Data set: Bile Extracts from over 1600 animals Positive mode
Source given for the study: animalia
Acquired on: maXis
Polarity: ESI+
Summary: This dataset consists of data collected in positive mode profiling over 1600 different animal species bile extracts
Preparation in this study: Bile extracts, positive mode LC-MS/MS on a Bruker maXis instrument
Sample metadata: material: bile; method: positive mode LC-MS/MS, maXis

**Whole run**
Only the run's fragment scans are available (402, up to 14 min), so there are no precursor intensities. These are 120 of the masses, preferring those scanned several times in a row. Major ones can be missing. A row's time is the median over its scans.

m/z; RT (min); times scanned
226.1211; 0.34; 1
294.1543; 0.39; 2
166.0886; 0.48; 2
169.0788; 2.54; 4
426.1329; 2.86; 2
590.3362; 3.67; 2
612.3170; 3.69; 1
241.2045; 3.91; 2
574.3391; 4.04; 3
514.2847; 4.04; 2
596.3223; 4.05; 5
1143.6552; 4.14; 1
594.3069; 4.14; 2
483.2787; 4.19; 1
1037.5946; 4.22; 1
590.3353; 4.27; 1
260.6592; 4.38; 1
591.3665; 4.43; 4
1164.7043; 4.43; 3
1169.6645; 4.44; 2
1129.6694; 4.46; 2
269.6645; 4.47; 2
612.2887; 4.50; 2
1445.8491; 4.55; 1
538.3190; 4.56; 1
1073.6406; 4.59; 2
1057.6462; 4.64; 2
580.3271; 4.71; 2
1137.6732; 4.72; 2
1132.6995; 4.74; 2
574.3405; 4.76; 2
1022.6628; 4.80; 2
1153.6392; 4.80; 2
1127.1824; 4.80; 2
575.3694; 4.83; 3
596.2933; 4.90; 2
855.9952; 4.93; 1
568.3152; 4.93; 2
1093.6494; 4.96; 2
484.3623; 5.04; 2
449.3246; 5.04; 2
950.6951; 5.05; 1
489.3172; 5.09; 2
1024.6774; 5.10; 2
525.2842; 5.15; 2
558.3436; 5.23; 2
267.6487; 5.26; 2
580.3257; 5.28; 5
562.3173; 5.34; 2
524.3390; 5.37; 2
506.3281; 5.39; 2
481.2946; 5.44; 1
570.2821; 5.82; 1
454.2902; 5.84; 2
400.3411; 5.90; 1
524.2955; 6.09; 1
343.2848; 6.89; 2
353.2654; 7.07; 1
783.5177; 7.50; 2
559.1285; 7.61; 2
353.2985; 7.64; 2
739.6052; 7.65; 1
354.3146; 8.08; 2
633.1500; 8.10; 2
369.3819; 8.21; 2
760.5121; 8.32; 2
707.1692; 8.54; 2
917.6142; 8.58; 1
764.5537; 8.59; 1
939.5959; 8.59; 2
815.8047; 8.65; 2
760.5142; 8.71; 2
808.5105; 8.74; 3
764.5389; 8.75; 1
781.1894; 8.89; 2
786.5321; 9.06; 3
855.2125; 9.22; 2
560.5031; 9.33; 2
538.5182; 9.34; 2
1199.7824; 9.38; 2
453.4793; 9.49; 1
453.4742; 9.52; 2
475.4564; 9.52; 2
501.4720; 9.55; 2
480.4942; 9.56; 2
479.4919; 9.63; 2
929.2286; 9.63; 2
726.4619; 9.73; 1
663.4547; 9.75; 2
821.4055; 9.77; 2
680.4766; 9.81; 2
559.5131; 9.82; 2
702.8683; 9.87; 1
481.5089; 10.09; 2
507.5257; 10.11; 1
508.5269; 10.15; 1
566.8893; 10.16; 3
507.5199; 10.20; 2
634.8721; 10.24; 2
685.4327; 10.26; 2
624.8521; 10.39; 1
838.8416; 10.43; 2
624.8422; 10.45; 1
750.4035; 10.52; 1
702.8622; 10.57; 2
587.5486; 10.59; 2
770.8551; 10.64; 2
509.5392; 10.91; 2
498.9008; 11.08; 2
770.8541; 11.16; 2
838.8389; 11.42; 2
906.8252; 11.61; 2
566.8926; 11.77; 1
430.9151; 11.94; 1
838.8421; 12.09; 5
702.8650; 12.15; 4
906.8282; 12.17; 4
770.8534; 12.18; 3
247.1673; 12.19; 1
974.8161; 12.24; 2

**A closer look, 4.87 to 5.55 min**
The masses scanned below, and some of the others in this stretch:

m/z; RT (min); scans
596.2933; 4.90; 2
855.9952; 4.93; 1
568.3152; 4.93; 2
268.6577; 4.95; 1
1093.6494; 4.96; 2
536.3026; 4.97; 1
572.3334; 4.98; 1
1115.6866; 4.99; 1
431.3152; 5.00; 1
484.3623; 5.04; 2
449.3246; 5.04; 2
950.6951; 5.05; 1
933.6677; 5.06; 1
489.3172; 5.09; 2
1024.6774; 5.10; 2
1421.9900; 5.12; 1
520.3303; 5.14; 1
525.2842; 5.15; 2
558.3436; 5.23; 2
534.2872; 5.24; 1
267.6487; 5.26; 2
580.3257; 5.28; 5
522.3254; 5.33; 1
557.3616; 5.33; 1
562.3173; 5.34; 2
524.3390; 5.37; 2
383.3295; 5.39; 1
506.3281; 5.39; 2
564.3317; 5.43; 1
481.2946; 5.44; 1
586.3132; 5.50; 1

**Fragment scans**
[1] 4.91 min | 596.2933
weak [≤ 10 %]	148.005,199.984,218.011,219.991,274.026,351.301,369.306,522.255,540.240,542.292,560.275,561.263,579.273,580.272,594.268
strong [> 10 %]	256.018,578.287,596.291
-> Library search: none. Formula: undetermined. Neutral losses: H2O to 578.287, 2 H2O to 560.275.

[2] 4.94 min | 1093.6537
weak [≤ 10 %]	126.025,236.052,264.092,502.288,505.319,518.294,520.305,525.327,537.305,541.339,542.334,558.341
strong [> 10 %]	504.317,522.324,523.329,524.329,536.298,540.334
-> The ion is C56H101O16S2+. Another ion of the same compound would help confirm this. Much of the strong signal is not assigned to this ion.

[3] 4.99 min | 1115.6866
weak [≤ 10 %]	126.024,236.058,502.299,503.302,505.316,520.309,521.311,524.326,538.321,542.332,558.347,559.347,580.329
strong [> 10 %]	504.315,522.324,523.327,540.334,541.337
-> The ion is C58H103N2O14S2+. Much of the strong signal is not assigned to this ion.

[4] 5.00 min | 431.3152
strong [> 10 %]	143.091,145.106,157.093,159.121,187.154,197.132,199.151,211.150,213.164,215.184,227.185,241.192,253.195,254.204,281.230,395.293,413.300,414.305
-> The ion is C27H43O4+. This scan alone may not settle the call. Much of the strong signal is not assigned to this ion.

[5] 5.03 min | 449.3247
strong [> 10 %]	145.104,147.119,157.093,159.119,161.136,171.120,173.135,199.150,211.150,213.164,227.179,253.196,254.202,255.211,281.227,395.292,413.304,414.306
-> The ion is C27H45O5+. This scan alone may not settle the call. Much of the strong signal is not assigned to this ion.

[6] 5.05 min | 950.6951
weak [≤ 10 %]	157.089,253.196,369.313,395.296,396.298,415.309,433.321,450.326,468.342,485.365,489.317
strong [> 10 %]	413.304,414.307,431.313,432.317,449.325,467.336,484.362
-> [2M+NH4]+ of C27H46O6; a weak lead is CC(CCC(O)C(C)C(=O)O)C1CCC2C3C(O)CC4CC(O)CCC4(C)C3CC(O)C12C or something close to it. Another ion of the same compound would help confirm this. Confidence 0.55.
Peak assignments: 253.196: C19H25+; 413.304: C27H41O3+; 431.313: C27H43O4+; 449.325: C27H45O5+; 467.336: C27H47O6+; 484.362: C27H50NO6+

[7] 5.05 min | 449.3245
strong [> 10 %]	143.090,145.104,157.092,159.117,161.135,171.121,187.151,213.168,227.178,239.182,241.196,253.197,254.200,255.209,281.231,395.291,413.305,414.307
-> Elutes with scan 6, and together they fit one molecule, C27H46O6, as [2M+NH4]+ there and [M+H-H2O]+ here. That would make the ion C27H45O5+.

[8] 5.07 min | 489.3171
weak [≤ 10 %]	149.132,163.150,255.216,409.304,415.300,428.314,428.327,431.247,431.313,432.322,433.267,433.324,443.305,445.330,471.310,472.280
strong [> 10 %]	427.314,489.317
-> Appears at about the same time as scan 6, and together they fit one molecule, C27H46O6, as [2M+NH4]+ there and [M+Na]+ here. The ion is then C27H46NaO6+.
Peak assignments: 149.132: C11H17+; 409.304: C26H42NaO2+; 427.314: C26H44NaO3+; 433.324: C25H46NaO4+; 445.330: C26H46NaO4+; 471.310: C27H44NaO5+; 489.317: C27H46NaO6+ precursor
Structure candidates for C27H46O6 [M+Na]+, most likely first: CC(CCC(O)C(C)C(=O)O)C1CCC2C3C(O)CC4CC(O)CCC4(C)C3CC(O)C12C 0.10; CC(CCC(O)C(C)C(=O)O)C1CCC2C3CC(O)C4CC(O)CCC4(C)C3CC(O)C12C 0.03; not listed 0.87

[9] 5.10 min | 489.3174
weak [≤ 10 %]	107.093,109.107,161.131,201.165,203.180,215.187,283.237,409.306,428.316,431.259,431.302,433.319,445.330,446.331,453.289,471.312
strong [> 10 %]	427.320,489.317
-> Comes out with scan 6, and together they fit one molecule, C27H46O6, as [2M+NH4]+ there and [M+Na]+ here. The ion is then C27H46NaO6+.
Peak assignments: 201.165: C15H21+; 203.180: C15H23+; 409.306: C26H42NaO2+; 427.320: C26H44NaO3+; 445.330: C26H46NaO4+; 471.312: C27H44NaO5+; 489.317: C27H46NaO6+ precursor

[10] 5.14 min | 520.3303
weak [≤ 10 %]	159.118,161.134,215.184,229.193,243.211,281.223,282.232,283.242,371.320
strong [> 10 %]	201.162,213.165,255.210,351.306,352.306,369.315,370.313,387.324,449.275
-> Ion formula probably C26H50NO7S+. Confidence 0.58.
Peak assignments: 159.118: C12H15+; 161.134: C9H21S+; 201.162: C15H21+; 215.184: C13H27S+; 229.193: C17H25+; 243.211: C18H27+; 255.210: C19H27+; 283.242: C21H31+; 351.306: C23H43S+; 369.315: C23H45OS+; 449.275: C26H41O4S+

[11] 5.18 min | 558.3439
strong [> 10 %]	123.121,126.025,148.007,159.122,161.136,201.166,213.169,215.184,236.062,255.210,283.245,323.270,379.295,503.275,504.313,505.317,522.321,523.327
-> C29H52NO7S+; most likely C29H51NO7S as [M+H]+. No structure assigned. Confidence 0.96.
Peak assignments: 148.007: C4H6NO3S+; 161.136: C9H21S+; 201.166: C12H25S+; 215.184: C13H27S+; 255.210: C19H27+; 283.245: C18H35S+; 504.313: C29H46NO4S+; 522.321: C29H48NO5S+
Structure candidates for C29H51NO7S [M+H]+, most likely first: CC(CCC(O)C(C)C(=O)NCCS(=O)(=O)O)C1CCC2C3C(O)CC4CC(O)CCC4(C)C3CCC12C (in silico) 0.17; not listed 0.83

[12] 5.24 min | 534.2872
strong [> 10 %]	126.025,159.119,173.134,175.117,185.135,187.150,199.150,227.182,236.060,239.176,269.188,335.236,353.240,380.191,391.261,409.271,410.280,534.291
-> Ion formula probably C27H45NNaO6S+. This scan alone may not settle the call. Confidence 0.82.
Peak assignments: 159.119: C9H19S+; 173.134: C13H17+; 185.135: C11H21S+; 187.150: C11H23S+; 199.150: C12H23S+; 227.182: C14H27S+; 236.060: C8H14NO5S+; 380.191: C20H30NO4S+; 534.291: C27H45NNaO6S+ precursor

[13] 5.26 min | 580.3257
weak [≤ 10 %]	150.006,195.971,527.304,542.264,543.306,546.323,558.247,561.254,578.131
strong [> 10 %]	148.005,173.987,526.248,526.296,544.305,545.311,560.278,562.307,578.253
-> Comes out with scan 11, and together they fit one molecule, C29H51NO7S, as [M+H]+ there and [M+Na]+ here. The ion is then C29H51NNaO7S+.
Peak assignments: 173.987: C5H4NO4S+

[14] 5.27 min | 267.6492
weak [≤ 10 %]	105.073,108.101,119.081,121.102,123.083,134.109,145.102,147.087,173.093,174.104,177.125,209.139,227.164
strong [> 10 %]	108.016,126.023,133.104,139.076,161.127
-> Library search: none. Formula: undetermined.

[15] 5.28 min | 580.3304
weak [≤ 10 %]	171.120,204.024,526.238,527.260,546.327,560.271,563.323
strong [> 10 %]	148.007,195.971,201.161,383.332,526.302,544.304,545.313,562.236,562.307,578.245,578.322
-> Elutes with scan 11, and together they fit one molecule, C29H51NO7S, as [M+H]+ there and [M+Na]+ here. That would make the ion C29H51NNaO7S+.
Peak assignments: 148.007: C4H6NO3S+; 171.120: C10H19S+

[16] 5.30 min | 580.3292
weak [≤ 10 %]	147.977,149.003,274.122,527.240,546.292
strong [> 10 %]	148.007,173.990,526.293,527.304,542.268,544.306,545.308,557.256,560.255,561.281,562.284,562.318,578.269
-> Elutes with scan 11, and the two masses fit one molecule, C29H51NO7S, as [M+H]+ there and [M+Na]+ here. The ion is then C29H51NNaO7S+.
Peak assignments: 148.007: C4H6NO3S+; 149.003: C6H6NaOS+; 562.318: C29H49NNaO6S+

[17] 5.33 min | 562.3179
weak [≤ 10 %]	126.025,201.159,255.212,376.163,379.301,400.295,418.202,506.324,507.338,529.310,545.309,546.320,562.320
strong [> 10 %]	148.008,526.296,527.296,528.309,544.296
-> Ion formula probably C29H49NNaO6S+.

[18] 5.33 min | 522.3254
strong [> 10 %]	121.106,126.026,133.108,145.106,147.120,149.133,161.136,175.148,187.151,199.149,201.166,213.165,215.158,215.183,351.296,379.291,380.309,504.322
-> C29H48NO5S+; most likely C29H51NO7S as [M+H-2H2O]+. No structure assigned. Confidence 0.73.
Peak assignments: 147.120: C8H19S+; 149.133: C11H17+; 161.136: C9H21S+; 175.148: C13H19+; 187.151: C11H23S+; 199.149: C15H19+; 201.166: C12H25S+; 215.183: C13H27S+
Structure candidates for C29H51NO7S [M+H-2H2O]+, most likely first: CC(CCC(O)C(C)C(=O)NCCS(=O)(=O)O)C1CCC2C3C(O)CC4CC(O)CCC4(C)C3CCC12C (in silico) 0.11; not listed 0.89

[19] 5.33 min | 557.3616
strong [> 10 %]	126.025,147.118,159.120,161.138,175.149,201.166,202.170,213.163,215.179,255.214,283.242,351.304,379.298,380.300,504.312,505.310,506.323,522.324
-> Ion formula probably C29H53N2O6S+. Another ion of the same compound would help confirm this. Confidence 0.75.
Peak assignments: 147.118: C11H15+; 159.120: C9H19S+; 201.166: C12H25S+; 213.163: C16H21+; 215.179: C16H23+; 255.214: C16H31S+; 351.304: C26H39+; 504.312: C29H46NO4S+; 505.310: C28H45N2O4S+; 522.324: C29H48NO5S+

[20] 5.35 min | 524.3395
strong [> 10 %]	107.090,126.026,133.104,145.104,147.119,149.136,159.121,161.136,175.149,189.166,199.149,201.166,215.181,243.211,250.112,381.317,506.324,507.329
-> [M+H-H2O]+ of C29H51NO6S; a weak lead is 3alpha,7alpha-dihydroxy-5beta-cholestan-26-oyl taurine, CC(CCCC(C)C1CCC2C3C(O)CC4CC(O)CCC4(C)C3CCC12C)C(=O)NCCS(=O)(=O)O or something close to it. Confidence 0.51.
Peak assignments: 133.104: C7H17S+; 145.104: C8H17S+; 147.119: C8H19S+; 159.121: C9H19S+; 161.136: C9H21S+; 175.149: C13H19+; 189.166: C11H25S+; 199.149: C15H19+; 201.166: C12H25S+; 250.112: C10H20NO4S+
Structure candidates for C29H51NO6S [M+H-H2O]+, most likely first: 3alpha,7alpha-dihydroxy-5beta-cholestan-26-oyl taurine, CC(CCCC(C)C1CCC2C3C(O)CC4CC(O)CCC4(C)C3CCC12C)C(=O)NCCS(=O)(=O)O 0.41; not listed 0.59

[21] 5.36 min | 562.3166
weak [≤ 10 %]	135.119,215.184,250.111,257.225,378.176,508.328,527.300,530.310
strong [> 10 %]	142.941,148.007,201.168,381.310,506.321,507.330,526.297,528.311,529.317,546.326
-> The ion is C29H49NNaO6S+. Another ion of the same compound would help confirm this.

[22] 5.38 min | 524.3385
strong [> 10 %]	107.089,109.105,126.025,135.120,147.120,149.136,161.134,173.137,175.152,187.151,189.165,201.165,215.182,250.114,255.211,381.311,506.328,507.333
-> [M+H-H2O]+ of C29H51NO6S; a weak lead is 3alpha,7alpha-dihydroxy-5beta-cholestan-26-oyl taurine, CC(CCCC(C)C1CCC2C3C(O)CC4CC(O)CCC4(C)C3CCC12C)C(=O)NCCS(=O)(=O)O or something close to it. Confidence 0.51. Likely class: Steroids and steroid derivatives.
Peak assignments: 147.120: C8H19S+; 161.134: C9H21S+; 173.137: C10H21S+; 175.152: C10H23S+; 187.151: C11H23S+; 201.165: C15H21+; 215.182: C13H27S+; 255.211: C19H27+; 381.311: C27H41O+; 506.328: C29H48NO4S+
Structure candidates for C29H51NO6S [M+H-H2O]+, most likely first: 3alpha,7alpha-dihydroxy-5beta-cholestan-26-oyl taurine, CC(CCCC(C)C1CCC2C3C(O)CC4CC(O)CCC4(C)C3CCC12C)C(=O)NCCS(=O)(=O)O 0.41; not listed 0.59

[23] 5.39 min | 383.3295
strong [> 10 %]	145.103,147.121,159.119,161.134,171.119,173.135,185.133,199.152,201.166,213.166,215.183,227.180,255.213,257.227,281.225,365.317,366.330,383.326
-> The ion is C27H43O+. Much of the strong signal is not assigned to this ion.

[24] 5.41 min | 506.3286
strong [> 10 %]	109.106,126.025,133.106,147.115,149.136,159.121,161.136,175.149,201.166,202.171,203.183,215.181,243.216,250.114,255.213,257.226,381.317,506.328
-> Appears at about the same time as scan 20, and the two masses fit one molecule, C29H51NO6S, as [M+H-H2O]+ there and [M+H-2H2O]+ here. That would make the ion C29H48NO4S+.
Peak assignments: 147.115: C11H15+; 159.121: C9H19S+; 161.136: C9H21S+; 175.149: C13H19+; 201.166: C12H25S+; 203.183: C12H27S+; 243.216: C15H31S+; 255.213: C16H31S+; 257.226: C19H29+; 506.328: C29H48NO4S+ precursor
Structure candidates for C29H51NO6S [M+H-2H2O]+, most likely first: 3alpha,7alpha-dihydroxy-5beta-cholestan-26-oyl taurine, CC(CCCC(C)C1CCC2C3C(O)CC4CC(O)CCC4(C)C3CCC12C)C(=O)NCCS(=O)(=O)O 0.48; not listed 0.52

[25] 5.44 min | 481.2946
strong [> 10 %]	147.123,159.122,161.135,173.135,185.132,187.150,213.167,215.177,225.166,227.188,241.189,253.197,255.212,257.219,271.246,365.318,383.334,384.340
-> C27H45O5S+; most likely C27H48O7S as [M+H-2H2O]+. No structure assigned.

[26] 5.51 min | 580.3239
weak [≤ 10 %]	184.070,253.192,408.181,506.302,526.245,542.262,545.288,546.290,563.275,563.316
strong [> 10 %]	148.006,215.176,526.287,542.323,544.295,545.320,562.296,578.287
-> This mass peaks at the same time as that of scan 11, and together they fit one molecule, C29H51NO7S, as [M+H]+ there and [M+Na]+ here. That would make the ion C29H51NNaO7S+.

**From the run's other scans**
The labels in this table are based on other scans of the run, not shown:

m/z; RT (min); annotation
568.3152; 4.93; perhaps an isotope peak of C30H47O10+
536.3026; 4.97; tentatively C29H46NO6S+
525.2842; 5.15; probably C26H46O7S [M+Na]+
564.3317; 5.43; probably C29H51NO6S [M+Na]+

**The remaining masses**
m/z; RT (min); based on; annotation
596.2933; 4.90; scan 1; not assigned
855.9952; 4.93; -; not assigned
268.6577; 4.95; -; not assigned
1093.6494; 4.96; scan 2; probably C56H101O16S2+ (the spectrum may be mixed)
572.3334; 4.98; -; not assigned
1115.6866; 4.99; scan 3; probably C58H103N2O14S2+ (the spectrum may be mixed)
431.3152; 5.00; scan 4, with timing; probably [M+H-2H2O]+ of the molecule that gives 950.6951 (C27H46O6)
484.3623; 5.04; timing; probably [M+NH4]+ of the molecule that gives 950.6951 (C27H46O6)
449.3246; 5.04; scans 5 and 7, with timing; probably [M+H-H2O]+ of the molecule that gives 950.6951 (C27H46O6)
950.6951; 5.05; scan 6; tentatively CC(CCC(O)C(C)C(=O)O)C1CCC2C3C(O)CC4CC(O)CCC4(C)C3CC(O)C12C or an isomer, C27H46O6 [2M+NH4]+
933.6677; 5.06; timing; probably [2M+H]+ of the molecule that gives 950.6951 (C27H46O6)
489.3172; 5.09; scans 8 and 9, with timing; probably [M+Na]+ of the molecule that gives 950.6951 (C27H46O6)
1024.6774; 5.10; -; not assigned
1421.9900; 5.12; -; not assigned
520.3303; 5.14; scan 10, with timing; probably [M+NH4]+ of the molecule that gives 525.2842 (C26H46O7S)
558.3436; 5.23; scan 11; probably C29H51NO7S [M+H]+
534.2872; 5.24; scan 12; tentatively C27H45NNaO6S+
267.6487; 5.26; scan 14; not assigned
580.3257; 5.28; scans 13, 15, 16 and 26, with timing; probably [M+Na]+ of the molecule that gives 558.3436 (C29H51NO7S)
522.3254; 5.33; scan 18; probably C29H51NO7S [M+H-2H2O]+
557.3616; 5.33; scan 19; tentatively C29H53N2O6S+
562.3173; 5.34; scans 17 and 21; tentatively C29H49NNaO6S+
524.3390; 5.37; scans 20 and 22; tentatively 3alpha,7alpha-dihydroxy-5beta-cholestan-26-oyl taurine or an isomer, C29H51NO6S [M+H-H2O]+
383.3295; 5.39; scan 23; probably C27H43O+ (the spectrum may be mixed)
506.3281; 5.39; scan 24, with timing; probably [M+H-2H2O]+ of the molecule that gives 524.3390 (C29H51NO6S)
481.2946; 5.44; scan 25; probably C27H48O7S [M+H-2H2O]+
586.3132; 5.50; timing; probably [M+2Na-H]+ of the molecule that gives 564.3317 (C29H51NO6S)

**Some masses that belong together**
- At 5.05 min, 6 masses probably come from one molecule, tentatively CC(CCC(O)C(C)C(=O)O)C1CCC2C3C(O)CC4CC(O)CCC4(C)C3CC(O)C12C or an isomer (C27H46O6): 950.6951 [2M+NH4]+, 489.3172 [M+Na]+, 484.3623 [M+NH4]+, 449.3246 [M+H-H2O]+, 431.3152 [M+H-2H2O]+ and 933.6677 [2M+H]+.
- At 5.15 min, 2 masses probably come from one molecule, C26H46O7S: 525.2842 [M+Na]+ and 520.3303 [M+NH4]+.
- At 5.23 min, 2 masses probably come from one molecule, C29H51NO7S: 558.3436 [M+H]+ and 580.3257 [M+Na]+.
- At 5.37 min, 2 masses probably come from one molecule, tentatively 3alpha,7alpha-dihydroxy-5beta-cholestan-26-oyl taurine or an isomer (C29H51NO6S): 524.3390 [M+H-H2O]+ and 506.3281 [M+H-2H2O]+.
- At 5.43 min, 2 masses probably come from one molecule, C29H51NO6S: 564.3317 [M+Na]+ and 586.3132 [M+2Na-H]+.